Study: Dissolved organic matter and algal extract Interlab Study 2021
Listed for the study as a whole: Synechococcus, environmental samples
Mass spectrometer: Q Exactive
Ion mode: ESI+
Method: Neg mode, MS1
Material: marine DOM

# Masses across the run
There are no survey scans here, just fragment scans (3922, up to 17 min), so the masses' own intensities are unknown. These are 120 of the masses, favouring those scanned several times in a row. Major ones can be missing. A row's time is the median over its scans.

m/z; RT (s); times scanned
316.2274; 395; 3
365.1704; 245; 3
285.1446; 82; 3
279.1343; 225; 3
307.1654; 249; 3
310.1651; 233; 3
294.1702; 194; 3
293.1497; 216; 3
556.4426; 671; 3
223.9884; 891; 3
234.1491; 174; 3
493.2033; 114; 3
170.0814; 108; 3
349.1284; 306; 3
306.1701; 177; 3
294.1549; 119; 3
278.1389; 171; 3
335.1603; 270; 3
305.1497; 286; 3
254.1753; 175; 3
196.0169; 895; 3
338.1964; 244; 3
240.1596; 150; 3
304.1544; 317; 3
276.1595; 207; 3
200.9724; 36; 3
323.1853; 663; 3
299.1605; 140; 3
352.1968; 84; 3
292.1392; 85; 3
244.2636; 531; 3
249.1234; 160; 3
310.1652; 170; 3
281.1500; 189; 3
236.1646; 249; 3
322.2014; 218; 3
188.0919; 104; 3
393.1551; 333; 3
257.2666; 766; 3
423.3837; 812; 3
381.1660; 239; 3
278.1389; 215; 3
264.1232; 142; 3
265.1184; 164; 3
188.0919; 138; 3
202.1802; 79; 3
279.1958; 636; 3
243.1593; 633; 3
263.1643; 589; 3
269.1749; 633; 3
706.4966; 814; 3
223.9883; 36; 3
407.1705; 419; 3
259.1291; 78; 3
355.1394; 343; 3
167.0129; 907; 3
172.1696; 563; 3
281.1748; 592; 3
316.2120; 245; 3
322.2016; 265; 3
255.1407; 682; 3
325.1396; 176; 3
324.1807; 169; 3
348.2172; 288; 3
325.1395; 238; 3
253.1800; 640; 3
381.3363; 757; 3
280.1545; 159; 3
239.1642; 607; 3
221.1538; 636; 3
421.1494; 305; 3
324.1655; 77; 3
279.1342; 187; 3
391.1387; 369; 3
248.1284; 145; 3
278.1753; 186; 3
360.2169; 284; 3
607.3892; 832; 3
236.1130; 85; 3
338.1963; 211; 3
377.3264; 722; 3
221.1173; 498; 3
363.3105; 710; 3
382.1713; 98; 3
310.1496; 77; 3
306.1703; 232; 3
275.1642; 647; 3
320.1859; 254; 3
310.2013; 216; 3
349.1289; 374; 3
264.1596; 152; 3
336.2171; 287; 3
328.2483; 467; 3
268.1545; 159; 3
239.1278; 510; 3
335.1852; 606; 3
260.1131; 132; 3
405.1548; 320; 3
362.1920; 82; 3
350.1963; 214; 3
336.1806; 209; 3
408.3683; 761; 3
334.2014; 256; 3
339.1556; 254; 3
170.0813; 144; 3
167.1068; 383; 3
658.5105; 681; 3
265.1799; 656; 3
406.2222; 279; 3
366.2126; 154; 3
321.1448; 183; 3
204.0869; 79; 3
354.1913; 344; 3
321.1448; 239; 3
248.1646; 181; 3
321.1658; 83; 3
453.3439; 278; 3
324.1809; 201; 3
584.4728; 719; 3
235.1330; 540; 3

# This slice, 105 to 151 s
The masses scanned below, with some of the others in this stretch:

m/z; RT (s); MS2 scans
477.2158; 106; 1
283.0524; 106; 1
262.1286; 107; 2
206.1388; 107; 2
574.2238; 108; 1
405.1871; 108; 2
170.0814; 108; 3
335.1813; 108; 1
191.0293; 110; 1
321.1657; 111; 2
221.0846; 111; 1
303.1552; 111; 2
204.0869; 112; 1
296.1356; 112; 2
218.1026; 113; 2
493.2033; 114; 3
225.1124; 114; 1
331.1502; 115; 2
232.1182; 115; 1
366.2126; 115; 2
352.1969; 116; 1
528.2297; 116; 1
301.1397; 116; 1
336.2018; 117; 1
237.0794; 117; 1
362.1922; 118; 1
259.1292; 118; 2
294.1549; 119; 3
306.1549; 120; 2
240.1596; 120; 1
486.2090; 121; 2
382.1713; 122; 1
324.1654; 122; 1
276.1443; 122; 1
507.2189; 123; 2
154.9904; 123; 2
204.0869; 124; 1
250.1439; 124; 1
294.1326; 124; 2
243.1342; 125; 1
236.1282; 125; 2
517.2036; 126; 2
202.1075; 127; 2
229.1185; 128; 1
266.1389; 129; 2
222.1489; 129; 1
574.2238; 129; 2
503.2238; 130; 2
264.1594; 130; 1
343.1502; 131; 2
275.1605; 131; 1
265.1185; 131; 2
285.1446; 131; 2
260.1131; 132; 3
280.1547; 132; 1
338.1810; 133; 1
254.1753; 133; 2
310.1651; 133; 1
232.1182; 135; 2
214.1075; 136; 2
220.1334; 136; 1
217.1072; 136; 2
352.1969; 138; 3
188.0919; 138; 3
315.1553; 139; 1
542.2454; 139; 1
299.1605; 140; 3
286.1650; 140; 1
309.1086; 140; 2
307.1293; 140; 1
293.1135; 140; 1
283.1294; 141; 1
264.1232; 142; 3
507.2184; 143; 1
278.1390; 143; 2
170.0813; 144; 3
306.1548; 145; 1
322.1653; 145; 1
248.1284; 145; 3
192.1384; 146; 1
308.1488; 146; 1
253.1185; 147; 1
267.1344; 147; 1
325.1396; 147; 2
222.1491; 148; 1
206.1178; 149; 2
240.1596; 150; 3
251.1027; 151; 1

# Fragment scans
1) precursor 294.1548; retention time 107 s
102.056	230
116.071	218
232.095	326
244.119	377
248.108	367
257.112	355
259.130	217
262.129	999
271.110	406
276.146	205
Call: C12H24NO7+; most likely C12H23NO7 as [M+H]+. No structure assigned. (p = 0.96).
Assigned peaks: 102.056: C4H8NO2+; 116.071: C5H10NO2+; 244.119: C11H18NO5+; 262.129: C11H20NO6+ (CH4O lost); 276.146: C12H22NO6+ (H2O lost)

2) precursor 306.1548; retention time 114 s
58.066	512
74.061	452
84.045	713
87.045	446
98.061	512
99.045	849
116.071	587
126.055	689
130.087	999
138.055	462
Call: Composition C13H24NO7+; not identified further. (p = 0.99).
Assigned peaks: 58.066: C3H8N+; 74.061: C3H8NO+; 84.045: C4H6NO+; 87.045: C4H7O2+; 98.061: C5H8NO+; 99.045: C5H7O2+; 116.071: C5H10NO2+; 126.055: C6H8NO2+; 130.087: C6H12NO2+; 138.055: C7H8NO2+

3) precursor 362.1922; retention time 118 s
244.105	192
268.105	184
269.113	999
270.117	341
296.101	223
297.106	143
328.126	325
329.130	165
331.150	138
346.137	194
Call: Probably not a sample metabolite as such: calcium adduct ion, CaC15H34N2O3S+. (p = 0.67)

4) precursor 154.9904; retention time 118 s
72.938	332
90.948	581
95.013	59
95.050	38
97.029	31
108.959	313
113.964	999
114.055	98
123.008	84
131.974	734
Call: Likely inorganic or metal-containing ion. (p = 0.80)

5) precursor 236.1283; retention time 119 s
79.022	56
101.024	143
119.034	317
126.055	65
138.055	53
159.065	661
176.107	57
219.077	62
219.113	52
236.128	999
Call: Best ion formula, uncertain: C13H18NO3+.

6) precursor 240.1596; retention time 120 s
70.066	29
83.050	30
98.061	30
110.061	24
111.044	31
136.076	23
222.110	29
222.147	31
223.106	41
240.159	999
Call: Best ion formula, uncertain: C13H22NO3+. (p = 0.72).
Assigned peaks: 70.066: C4H8N+; 83.050: C5H7O+; 98.061: C5H8NO+; 110.061: C6H8NO+; 111.044: C6H7O2+; 136.076: C8H10NO+; 240.159: C13H22NO3+ (precursor)

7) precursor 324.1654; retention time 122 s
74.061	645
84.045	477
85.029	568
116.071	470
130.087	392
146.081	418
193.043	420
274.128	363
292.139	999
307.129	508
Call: C13H26NO8+; most likely C13H25NO8 as [M+H]+. No structure assigned. (p = 0.81).
Assigned peaks: 74.061: C3H8NO+; 84.045: C4H6NO+; 85.029: C4H5O2+; 116.071: C5H10NO2+; 130.087: C6H12NO2+; 146.081: C6H12NO3+; 292.139: C12H22NO7+ (CH4O lost)

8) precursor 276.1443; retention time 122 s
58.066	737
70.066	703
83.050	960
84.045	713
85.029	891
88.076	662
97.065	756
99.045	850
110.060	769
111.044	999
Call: This mass peaks at the same time as that of scan 1, and the two masses fit one molecule, C12H23NO7, as [M+H]+ there and [M+H-H2O]+ here. So this ion is probably C12H22NO6+.
Assigned peaks: 58.066: C3H8N+; 70.066: C4H8N+; 83.050: C5H7O+; 84.045: C4H6NO+; 85.029: C4H5O2+; 88.076: C4H10NO+; 97.065: C6H9O+; 99.045: C5H7O2+; 110.060: C6H8NO+; 111.044: C6H7O2+

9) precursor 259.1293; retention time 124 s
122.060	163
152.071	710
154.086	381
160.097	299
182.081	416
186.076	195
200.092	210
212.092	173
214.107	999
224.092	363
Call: Composition C11H19N2O5+; not identified further. (p = 1.00).
Assigned peaks: 122.060: C7H8NO+; 152.071: C8H10NO2+; 154.086: C8H12NO2+; 160.097: C7H14NO3+ (C4H5NO2 lost); 182.081: C9H12NO3+ (C2H7NO2 lost); 186.076: C8H12NO4+ (C3H7NO lost); 200.092: C9H14NO4+ (C2H5NO lost); 212.092: C10H14NO4+ (CH5NO lost); 214.107: C10H16NO4+ (CH3NO lost); 224.092: C11H14NO4+ (H2O + NH3 lost)

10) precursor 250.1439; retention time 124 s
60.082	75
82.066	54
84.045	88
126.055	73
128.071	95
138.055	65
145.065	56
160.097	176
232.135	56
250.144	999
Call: Composition C14H20NO3+; not identified further. (p = 0.92).
Assigned peaks: 60.082: C3H10N+; 82.066: C5H8N+; 84.045: C4H6NO+; 126.055: C6H8NO2+; 128.071: C6H10NO2+; 138.055: C7H8NO2+; 145.065: C10H9O+; 160.097: C7H14NO3+ (C7H6 lost); 232.135: C14H18NO2+ (H2O lost); 250.144: C14H20NO3+ (precursor)

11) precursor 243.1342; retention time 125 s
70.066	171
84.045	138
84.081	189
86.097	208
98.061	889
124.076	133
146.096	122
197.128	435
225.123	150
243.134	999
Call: Composition C11H19N2O4+; not identified further. (p = 0.98). Likely class: Carboxylic acids and derivatives.
Assigned peaks: 70.066: C4H8N+; 84.045: C4H6NO+; 84.081: C5H10N+; 86.097: C5H12N+; 98.061: C5H8NO+; 124.076: C7H10NO+; 146.096: C10H12N+; 197.128: C10H17N2O2+ (CH2O2 lost); 225.123: C11H17N2O3+ (H2O lost); 243.134: C11H19N2O4+ (precursor)

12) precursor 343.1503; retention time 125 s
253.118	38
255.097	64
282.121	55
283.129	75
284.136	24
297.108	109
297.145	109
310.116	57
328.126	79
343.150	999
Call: C15H23N2O7+; most likely C15H22N2O7 as [M+H]+. No structure assigned. (p = 0.99).
Assigned peaks: 253.118: C12H17N2O4+ (C3H6O3 lost); 282.121: C13H18N2O5+•; 283.129: C13H19N2O5+ (C2H4O2 lost); 297.108: C13H17N2O6+ (C2H6O lost); 297.145: C14H21N2O5+ (CH2O2 lost); 310.116: C14H18N2O6+•; 343.150: C15H23N2O7+ (precursor)

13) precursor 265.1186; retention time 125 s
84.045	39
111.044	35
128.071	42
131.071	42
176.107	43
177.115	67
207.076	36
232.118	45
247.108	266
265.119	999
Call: C13H17N2O4+; most likely C13H16N2O4 as [M+H]+. No structure assigned. (p = 0.71).
Assigned peaks: 84.045: C4H6NO+; 111.044: C6H7O2+; 128.071: C6H10NO2+; 131.071: C6H11O3+; 176.107: C11H14NO+ (C2H3NO3 lost); 177.115: C11H15NO+•; 207.076: C10H11N2O3+ (C3H6O lost); 247.108: C13H15N2O3+ (H2O lost); 265.119: C13H17N2O4+ (precursor)

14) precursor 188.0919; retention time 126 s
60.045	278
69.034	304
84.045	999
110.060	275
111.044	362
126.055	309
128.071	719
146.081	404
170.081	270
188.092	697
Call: Composition C8H14NO4+; not identified further. (p = 1.00).
Assigned peaks: 60.045: C2H6NO+; 69.034: C4H5O+; 84.045: C4H6NO+; 110.060: C6H8NO+ (C2H6O3 lost); 111.044: C6H7O2+ (C2H7NO2 lost); 126.055: C6H8NO2+ (C2H6O2 lost); 128.071: C6H10NO2+ (C2H4O2 lost); 146.081: C6H12NO3+ (C2H2O lost); 170.081: C8H12NO3+ (H2O lost); 188.092: C8H14NO4+ (precursor)

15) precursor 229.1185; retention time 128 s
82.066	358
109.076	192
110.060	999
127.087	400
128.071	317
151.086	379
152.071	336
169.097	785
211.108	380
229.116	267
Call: Composition C10H17N2O4+; not identified further. (p = 1.00).
Assigned peaks: 82.066: C5H8N+; 109.076: C6H9N2+; 110.060: C6H8NO+; 127.087: C6H11N2O+; 128.071: C6H10NO2+; 151.086: C8H11N2O+ (C2H6O3 lost); 152.071: C8H10NO2+ (C2H7NO2 lost); 169.097: C8H13N2O2+ (C2H4O2 lost); 211.108: C10H15N2O3+ (H2O lost)
Possible structures for C10H18N2O5 [M+H-H2O]+ (probability): CC(=O)NC1C(O)OC(C)C(O)C1NC(C)=O (0.05); 2,4-diacetamido-2,4,6-trideoxy-altrose, CC(=O)NC1C(C)OC(O)C(NC(C)=O)C1O (0.05); other (0.90)

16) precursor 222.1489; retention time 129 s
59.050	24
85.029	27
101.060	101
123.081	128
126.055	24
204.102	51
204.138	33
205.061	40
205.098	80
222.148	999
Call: Composition C13H20NO2+; not identified further. (p = 0.95).
Assigned peaks: 59.050: C3H7O+; 85.029: C4H5O2+; 101.060: C5H9O2+; 126.055: C6H8NO2+ (C7H12 lost); 222.148: C13H20NO2+ (precursor)

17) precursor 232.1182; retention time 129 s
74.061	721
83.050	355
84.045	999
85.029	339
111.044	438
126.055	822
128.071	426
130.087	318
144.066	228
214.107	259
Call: Composition C10H18NO5+; not identified further. (p = 0.99).
Assigned peaks: 74.061: C3H8NO+; 83.050: C5H7O+; 84.045: C4H6NO+; 85.029: C4H5O2+; 111.044: C6H7O2+; 126.055: C6H8NO2+; 128.071: C6H10NO2+; 130.087: C6H12NO2+; 144.066: C6H10NO3+ (C4H8O2 lost)

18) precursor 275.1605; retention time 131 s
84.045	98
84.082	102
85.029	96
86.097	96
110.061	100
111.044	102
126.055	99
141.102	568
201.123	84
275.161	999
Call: Composition C12H23N2O5+; not identified further. (p = 0.95).
Assigned peaks: 84.045: C4H6NO+; 84.082: C5H10N+; 85.029: C4H5O2+; 86.097: C5H12N+; 110.061: C6H8NO+; 111.044: C6H7O2+; 126.055: C6H8NO2+; 141.102: C7H13N2O+; 201.123: C9H17N2O3+ (C3H6O2 lost); 275.161: C12H23N2O5+ (precursor)

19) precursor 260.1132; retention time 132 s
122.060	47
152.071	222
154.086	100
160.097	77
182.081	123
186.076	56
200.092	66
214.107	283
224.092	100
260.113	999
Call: C11H18NO6+; most likely C11H17NO6 as [M+H]+. No structure assigned. (p = 0.97).
Assigned peaks: 122.060: C7H8NO+; 152.071: C8H10NO2+; 154.086: C8H12NO2+; 160.097: C7H14NO3+; 182.081: C9H12NO3+ (C2H6O3 lost); 186.076: C8H12NO4+ (C3H6O2 lost); 200.092: C9H14NO4+ (C2H4O2 lost); 214.107: C10H16NO4+ (CH2O2 lost); 224.092: C11H14NO4+ (2 H2O lost); 260.113: C11H18NO6+ (precursor)

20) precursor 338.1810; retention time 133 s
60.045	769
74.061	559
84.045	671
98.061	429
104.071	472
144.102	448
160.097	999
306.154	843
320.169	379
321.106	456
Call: C14H28NO8+; most likely C14H27NO8 as [M+H]+. No structure assigned. (p = 0.95). Likely class: Organooxygen compounds.
Assigned peaks: 60.045: C2H6NO+; 74.061: C3H8NO+; 84.045: C4H6NO+; 98.061: C5H8NO+; 104.071: C4H10NO2+; 144.102: C7H14NO2+; 160.097: C7H14NO3+

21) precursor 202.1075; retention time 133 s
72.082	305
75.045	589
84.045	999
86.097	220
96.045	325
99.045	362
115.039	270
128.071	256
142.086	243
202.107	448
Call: Composition C9H16NO4+; not identified further. (p = 0.99).
Assigned peaks: 72.082: C4H10N+; 75.045: C3H7O2+; 84.045: C4H6NO+; 86.097: C5H12N+; 96.045: C5H6NO+; 99.045: C5H7O2+; 115.039: C5H7O3+ (C4H9NO lost); 128.071: C6H10NO2+ (C3H6O2 lost); 142.086: C7H12NO2+ (C2H4O2 lost); 202.107: C9H16NO4+ (precursor)

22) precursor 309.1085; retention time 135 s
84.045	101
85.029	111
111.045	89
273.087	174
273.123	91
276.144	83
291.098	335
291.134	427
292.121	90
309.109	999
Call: C14H17N2O6+; most likely C14H16N2O6 as [M+H]+. No structure assigned. (p = 0.76).
Assigned peaks: 84.045: C4H6NO+; 85.029: C4H5O2+; 111.045: C6H7O2+; 273.087: C14H13N2O4+ (2 H2O lost); 291.098: C14H15N2O5+ (H2O lost); 309.109: C14H17N2O6+ (precursor)
Possible structures for C14H16N2O6 [M+H]+ (probability): Indicaxanthin, O=C([O-])C1=CC(=CC=[N+]2CCCC2C(=O)O)CC(C(=O)O)N1 (0.31); other (0.69)

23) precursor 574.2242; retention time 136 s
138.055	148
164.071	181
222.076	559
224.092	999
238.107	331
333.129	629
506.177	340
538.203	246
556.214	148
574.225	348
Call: C26H30F2N7O6+ fits the precursor's mass; [M+H]+ of C26H29F2N7O6. Structure not assigned.
Assigned peaks: 138.055: C7H8NO2+; 164.071: C9H10NO2+; 506.177: C25H22F2N7O3+; 538.203: C26H26F2N7O4+ (2 H2O lost); 556.214: C26H28F2N7O5+ (H2O lost); 574.225: C26H30F2N7O6+ (precursor)

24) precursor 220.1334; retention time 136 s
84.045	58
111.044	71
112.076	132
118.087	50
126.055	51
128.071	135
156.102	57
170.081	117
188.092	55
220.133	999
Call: C13H18NO2+; most likely C13H17NO2 as [M+H]+. No structure assigned. (p = 0.93).
Assigned peaks: 84.045: C4H6NO+; 111.044: C6H7O2+; 112.076: C6H10NO+; 118.087: C5H12NO2+; 126.055: C6H8NO2+ (C7H10 lost); 128.071: C6H10NO2+ (C7H8 lost); 156.102: C8H14NO2+ (C5H4 lost); 220.133: C13H18NO2+ (precursor)

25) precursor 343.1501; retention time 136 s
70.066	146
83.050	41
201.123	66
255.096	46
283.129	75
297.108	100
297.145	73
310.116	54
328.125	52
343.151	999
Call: C15H23N2O7+; most likely C15H22N2O7 as [M+H]+. No structure assigned. (p = 0.81).
Assigned peaks: 70.066: C4H8N+; 83.050: C5H7O+; 297.145: C14H21N2O5+ (CH2O2 lost); 310.116: C14H18N2O6+•; 343.151: C15H23N2O7+ (precursor)

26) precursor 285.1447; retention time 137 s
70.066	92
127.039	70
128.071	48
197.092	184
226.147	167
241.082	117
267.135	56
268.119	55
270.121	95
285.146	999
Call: Composition C13H21N2O5+; not identified further. (p = 0.95).
Assigned peaks: 70.066: C4H8N+; 127.039: C6H7O3+; 128.071: C6H10NO2+; 197.092: C9H13N2O3+ (C4H8O2 lost); 267.135: C13H19N2O4+ (H2O lost); 268.119: C13H18NO5+ (NH3 lost); 285.146: C13H21N2O5+ (precursor)

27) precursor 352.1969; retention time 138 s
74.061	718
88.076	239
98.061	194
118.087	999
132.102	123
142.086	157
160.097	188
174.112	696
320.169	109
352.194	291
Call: C15H30NO8+; most likely C15H29NO8 as [M+H]+. No structure assigned. (p = 0.96).
Assigned peaks: 74.061: C3H8NO+; 88.076: C4H10NO+; 98.061: C5H8NO+; 118.087: C5H12NO2+; 132.102: C6H14NO2+; 142.086: C7H12NO2+; 160.097: C7H14NO3+; 174.112: C8H16NO3+; 352.194: C15H30NO8+ (precursor)

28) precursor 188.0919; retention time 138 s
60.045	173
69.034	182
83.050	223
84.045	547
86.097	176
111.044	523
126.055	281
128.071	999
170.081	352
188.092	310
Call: Composition C8H14NO4+; not identified further. (p = 1.00).
Assigned peaks: 60.045: C2H6NO+; 69.034: C4H5O+; 83.050: C5H7O+; 84.045: C4H6NO+; 86.097: C5H12N+; 111.044: C6H7O2+ (C2H7NO2 lost); 126.055: C6H8NO2+ (C2H6O2 lost); 128.071: C6H10NO2+ (C2H4O2 lost); 170.081: C8H12NO3+ (H2O lost); 188.092: C8H14NO4+ (precursor)

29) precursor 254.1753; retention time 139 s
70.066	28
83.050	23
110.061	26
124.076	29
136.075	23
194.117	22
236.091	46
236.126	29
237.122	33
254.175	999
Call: Best ion formula, uncertain: C14H24NO3+. (p = 0.54).
Assigned peaks: 70.066: C4H8N+; 83.050: C5H7O+; 110.061: C6H8NO+; 124.076: C7H10NO+; 136.075: C8H10NO+; 194.117: C11H16NO2+ (C3H8O lost); 254.175: C14H24NO3+ (precursor)

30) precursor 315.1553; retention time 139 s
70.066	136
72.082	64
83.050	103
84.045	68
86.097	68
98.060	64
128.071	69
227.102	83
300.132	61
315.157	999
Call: Composition C14H23N2O6+; not identified further. (p = 0.99).
Assigned peaks: 70.066: C4H8N+; 72.082: C4H10N+; 83.050: C5H7O+; 84.045: C4H6NO+; 86.097: C5H12N+; 98.060: C5H8NO+; 128.071: C6H10NO2+; 300.132: C13H20N2O6+•; 315.157: C14H23N2O6+ (precursor)

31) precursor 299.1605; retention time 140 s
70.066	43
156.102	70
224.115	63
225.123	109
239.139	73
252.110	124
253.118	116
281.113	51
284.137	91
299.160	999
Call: Best ion formula, uncertain: C14H23N2O5+. (p = 0.80).
Assigned peaks: 70.066: C4H8N+; 156.102: C8H14NO2+; 239.139: C12H19N2O3+ (C2H4O2 lost); 284.137: C13H20N2O5+•; 299.160: C14H23N2O5+ (precursor)

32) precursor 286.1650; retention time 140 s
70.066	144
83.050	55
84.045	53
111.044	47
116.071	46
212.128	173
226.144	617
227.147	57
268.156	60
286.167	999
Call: Composition C14H24NO5+; not identified further. (p = 0.99).
Assigned peaks: 70.066: C4H8N+; 83.050: C5H7O+; 84.045: C4H6NO+; 111.044: C6H7O2+; 116.071: C5H10NO2+; 212.128: C11H18NO3+ (C3H6O2 lost); 226.144: C12H20NO3+ (C2H4O2 lost); 268.156: C14H22NO4+ (H2O lost); 286.167: C14H24NO5+ (precursor)

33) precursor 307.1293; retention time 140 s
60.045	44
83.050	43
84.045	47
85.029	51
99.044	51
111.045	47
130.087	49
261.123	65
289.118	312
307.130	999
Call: Best ion formula, uncertain: C15H19N2O5+. (p = 0.82).
Assigned peaks: 60.045: C2H6NO+; 83.050: C5H7O+; 84.045: C4H6NO+; 85.029: C4H5O2+; 99.044: C5H7O2+; 111.045: C6H7O2+; 130.087: C6H12NO2+; 261.123: C14H17N2O3+ (CH2O2 lost); 307.130: C15H19N2O5+ (precursor)

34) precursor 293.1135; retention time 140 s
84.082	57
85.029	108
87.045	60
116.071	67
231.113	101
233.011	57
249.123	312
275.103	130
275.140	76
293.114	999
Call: Composition C14H17N2O5+; not identified further. (p = 0.99).
Assigned peaks: 84.082: C5H10N+; 85.029: C4H5O2+; 87.045: C4H7O2+; 116.071: C5H10NO2+; 231.113: C13H15N2O2+ (CH2O3 lost); 249.123: C13H17N2O3+ (CO2 lost); 275.103: C14H15N2O4+ (H2O lost); 293.114: C14H17N2O5+ (precursor)

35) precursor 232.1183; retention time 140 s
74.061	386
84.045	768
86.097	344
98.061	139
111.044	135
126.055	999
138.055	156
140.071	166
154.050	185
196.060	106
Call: Composition C10H18NO5+; not identified further. (p = 0.99).
Assigned peaks: 74.061: C3H8NO+; 84.045: C4H6NO+; 86.097: C5H12N+; 98.061: C5H8NO+; 111.044: C6H7O2+; 126.055: C6H8NO2+; 138.055: C7H8NO2+; 140.071: C7H10NO2+ (C3H8O3 lost); 154.050: C7H8NO3+

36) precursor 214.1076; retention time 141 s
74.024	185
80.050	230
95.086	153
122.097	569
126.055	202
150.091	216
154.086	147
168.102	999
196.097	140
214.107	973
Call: Level 2: kainic acid | C10H15NO4 | [M+H]+ | CC(=C)C1CNC(C(=O)O)C1CC(=O)O.
Assigned peaks: 74.024: C2H4NO2+; 80.050: C5H6N+; 95.086: C7H11+; 122.097: C8H12N+ (C2H4O4 lost); 126.055: C6H8NO2+ (C4H8O2 lost); 150.091: C9H12NO+ (CH2O2 + H2O lost); 154.086: C8H12NO2+ (C2H4O2 lost); 168.102: C9H14NO2+ (CH2O2 lost); 196.097: C10H14NO3+ (H2O lost); 214.107: C10H16NO4+ (precursor)

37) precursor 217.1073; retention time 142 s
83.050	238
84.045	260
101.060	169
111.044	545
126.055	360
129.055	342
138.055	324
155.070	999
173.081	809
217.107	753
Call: Best ion formula, uncertain: C10H17O5+. (p = 0.89).
Assigned peaks: 83.050: C5H7O+; 101.060: C5H9O2+; 111.044: C6H7O2+; 129.055: C6H9O3+ (C4H8O2 lost); 155.070: C8H11O3+ (C2H6O2 lost); 173.081: C8H13O4+ (C2H4O lost); 217.107: C10H17O5+ (precursor)

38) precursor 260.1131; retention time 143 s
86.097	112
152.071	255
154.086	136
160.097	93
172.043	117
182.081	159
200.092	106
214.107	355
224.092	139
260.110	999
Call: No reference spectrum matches. No formula scored well. Losses from the precursor: 2 H2O to 224.092, CH2O2 to 214.107, C2H4O2 to 200.092. Fragments with one fitting formula: 86.097 C5H12N+.

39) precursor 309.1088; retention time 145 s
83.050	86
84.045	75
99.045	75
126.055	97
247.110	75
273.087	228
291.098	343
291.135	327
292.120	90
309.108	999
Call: Best ion formula, uncertain: C14H17N2O6+. (p = 0.81).
Assigned peaks: 83.050: C5H7O+; 84.045: C4H6NO+; 99.045: C5H7O2+; 126.055: C6H8NO2+; 273.087: C14H13N2O4+ (2 H2O lost); 291.098: C14H15N2O5+ (H2O lost); 309.108: C14H17N2O6+ (precursor)
Possible structures for C14H16N2O6 [M+H]+ (probability): COc1c2n(cc(C(=O)O)c1=O)CC1OCCC(C)N1C2=O (0.13); other (0.87)

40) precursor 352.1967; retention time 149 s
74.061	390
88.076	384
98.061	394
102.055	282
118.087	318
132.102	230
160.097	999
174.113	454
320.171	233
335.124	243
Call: C15H30NO8+; most likely C15H29NO8 as [M+H]+. No structure assigned. (p = 0.95).
Assigned peaks: 74.061: C3H8NO+; 88.076: C4H10NO+; 98.061: C5H8NO+; 102.055: C4H8NO2+; 118.087: C5H12NO2+; 132.102: C6H14NO2+; 160.097: C7H14NO3+; 174.113: C8H16NO3+; 320.171: C14H26NO7+ (CH4O lost)

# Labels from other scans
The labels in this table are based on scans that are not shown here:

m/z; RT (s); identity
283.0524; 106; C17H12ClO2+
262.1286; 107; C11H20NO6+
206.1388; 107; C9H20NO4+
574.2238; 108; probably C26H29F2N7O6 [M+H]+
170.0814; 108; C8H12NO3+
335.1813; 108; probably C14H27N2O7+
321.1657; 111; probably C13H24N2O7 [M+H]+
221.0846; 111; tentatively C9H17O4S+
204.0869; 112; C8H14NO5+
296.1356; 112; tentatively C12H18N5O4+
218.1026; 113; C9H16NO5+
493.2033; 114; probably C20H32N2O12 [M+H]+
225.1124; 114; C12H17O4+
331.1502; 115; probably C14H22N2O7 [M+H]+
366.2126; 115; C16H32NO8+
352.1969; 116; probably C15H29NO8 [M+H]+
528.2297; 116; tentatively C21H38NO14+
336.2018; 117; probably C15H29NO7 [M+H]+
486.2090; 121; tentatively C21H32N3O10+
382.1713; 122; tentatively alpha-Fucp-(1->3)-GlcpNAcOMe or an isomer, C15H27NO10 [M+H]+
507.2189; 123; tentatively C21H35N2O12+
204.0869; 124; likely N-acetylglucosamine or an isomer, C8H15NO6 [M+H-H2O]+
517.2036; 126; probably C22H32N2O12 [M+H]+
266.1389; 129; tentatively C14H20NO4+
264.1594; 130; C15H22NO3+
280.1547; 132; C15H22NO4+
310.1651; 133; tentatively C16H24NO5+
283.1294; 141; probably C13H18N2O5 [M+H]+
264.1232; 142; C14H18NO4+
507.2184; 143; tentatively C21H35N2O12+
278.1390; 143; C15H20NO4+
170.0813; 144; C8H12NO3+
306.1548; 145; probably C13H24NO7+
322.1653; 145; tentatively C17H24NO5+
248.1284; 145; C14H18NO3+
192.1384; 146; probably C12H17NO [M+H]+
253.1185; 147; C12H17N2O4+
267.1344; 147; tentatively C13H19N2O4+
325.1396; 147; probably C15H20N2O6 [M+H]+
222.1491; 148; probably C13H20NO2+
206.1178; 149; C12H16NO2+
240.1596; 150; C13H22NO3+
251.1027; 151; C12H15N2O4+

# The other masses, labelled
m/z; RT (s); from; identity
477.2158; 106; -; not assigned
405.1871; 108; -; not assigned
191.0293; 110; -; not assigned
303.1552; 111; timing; probably [M+H-H2O]+ of the molecule that gives 321.1657 (C13H24N2O7)
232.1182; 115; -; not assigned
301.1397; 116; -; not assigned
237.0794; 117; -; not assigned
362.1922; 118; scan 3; probably a calcium adduct ion
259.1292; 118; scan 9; C11H19N2O5+
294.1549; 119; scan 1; probably C12H23NO7 [M+H]+
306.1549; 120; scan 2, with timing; probably [M+H-H2O]+ of the molecule that gives 324.1654 (C13H25NO8)
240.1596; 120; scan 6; tentatively C13H22NO3+
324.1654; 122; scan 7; probably C13H25NO8 [M+H]+
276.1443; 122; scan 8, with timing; probably [M+H-H2O]+ of the molecule that gives 294.1549 (C12H23NO7)
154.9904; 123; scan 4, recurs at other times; probably an inorganic or metal-containing ion (perhaps background, or a peak's tail)
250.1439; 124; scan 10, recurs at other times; C14H20NO3+ (perhaps background, or a peak's tail)
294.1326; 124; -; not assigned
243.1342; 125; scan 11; C11H19N2O4+
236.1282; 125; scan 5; tentatively C13H18NO3+
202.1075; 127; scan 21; C9H16NO4+
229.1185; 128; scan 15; C10H17N2O4+
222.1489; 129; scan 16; C13H20NO2+
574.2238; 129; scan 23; probably C26H29F2N7O6 [M+H]+
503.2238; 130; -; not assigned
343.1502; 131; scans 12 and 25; probably C15H22N2O7 [M+H]+
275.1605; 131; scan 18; C12H23N2O5+
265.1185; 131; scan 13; probably C13H16N2O4 [M+H]+
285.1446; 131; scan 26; C13H21N2O5+
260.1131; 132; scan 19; probably C11H17NO6 [M+H]+
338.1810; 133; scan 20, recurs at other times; probably C14H27NO8 [M+H]+ (perhaps background, or a peak's tail)
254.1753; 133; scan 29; tentatively C14H24NO3+
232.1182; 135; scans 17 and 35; C10H18NO5+
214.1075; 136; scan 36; putatively kainic acid, C10H15NO4 [M+H]+
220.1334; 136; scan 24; probably C13H17NO2 [M+H]+
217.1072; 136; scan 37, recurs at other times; tentatively C10H17O5+ (perhaps background, or a peak's tail)
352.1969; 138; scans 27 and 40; probably C15H29NO8 [M+H]+
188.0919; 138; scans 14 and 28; C8H14NO4+
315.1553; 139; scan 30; C14H23N2O6+
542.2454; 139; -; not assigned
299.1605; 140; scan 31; tentatively C14H23N2O5+
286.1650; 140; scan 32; C14H24NO5+
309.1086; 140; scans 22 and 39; probably C14H16N2O6 [M+H]+
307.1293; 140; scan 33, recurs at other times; tentatively C15H19N2O5+ (perhaps background, or a peak's tail)
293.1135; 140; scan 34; C14H17N2O5+
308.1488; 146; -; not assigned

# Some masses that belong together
- At 111 s, 2 masses probably come from one molecule, C13H24N2O7: 321.1657 [M+H]+ and 303.1552 [M+H-H2O]+.
- At 119 s, 2 masses probably come from one molecule, C12H23NO7: 294.1549 [M+H]+ and 276.1443 [M+H-H2O]+.
- At 122 s, 2 masses probably come from one molecule, C13H25NO8: 324.1654 [M+H]+ and 306.1549 [M+H-H2O]+.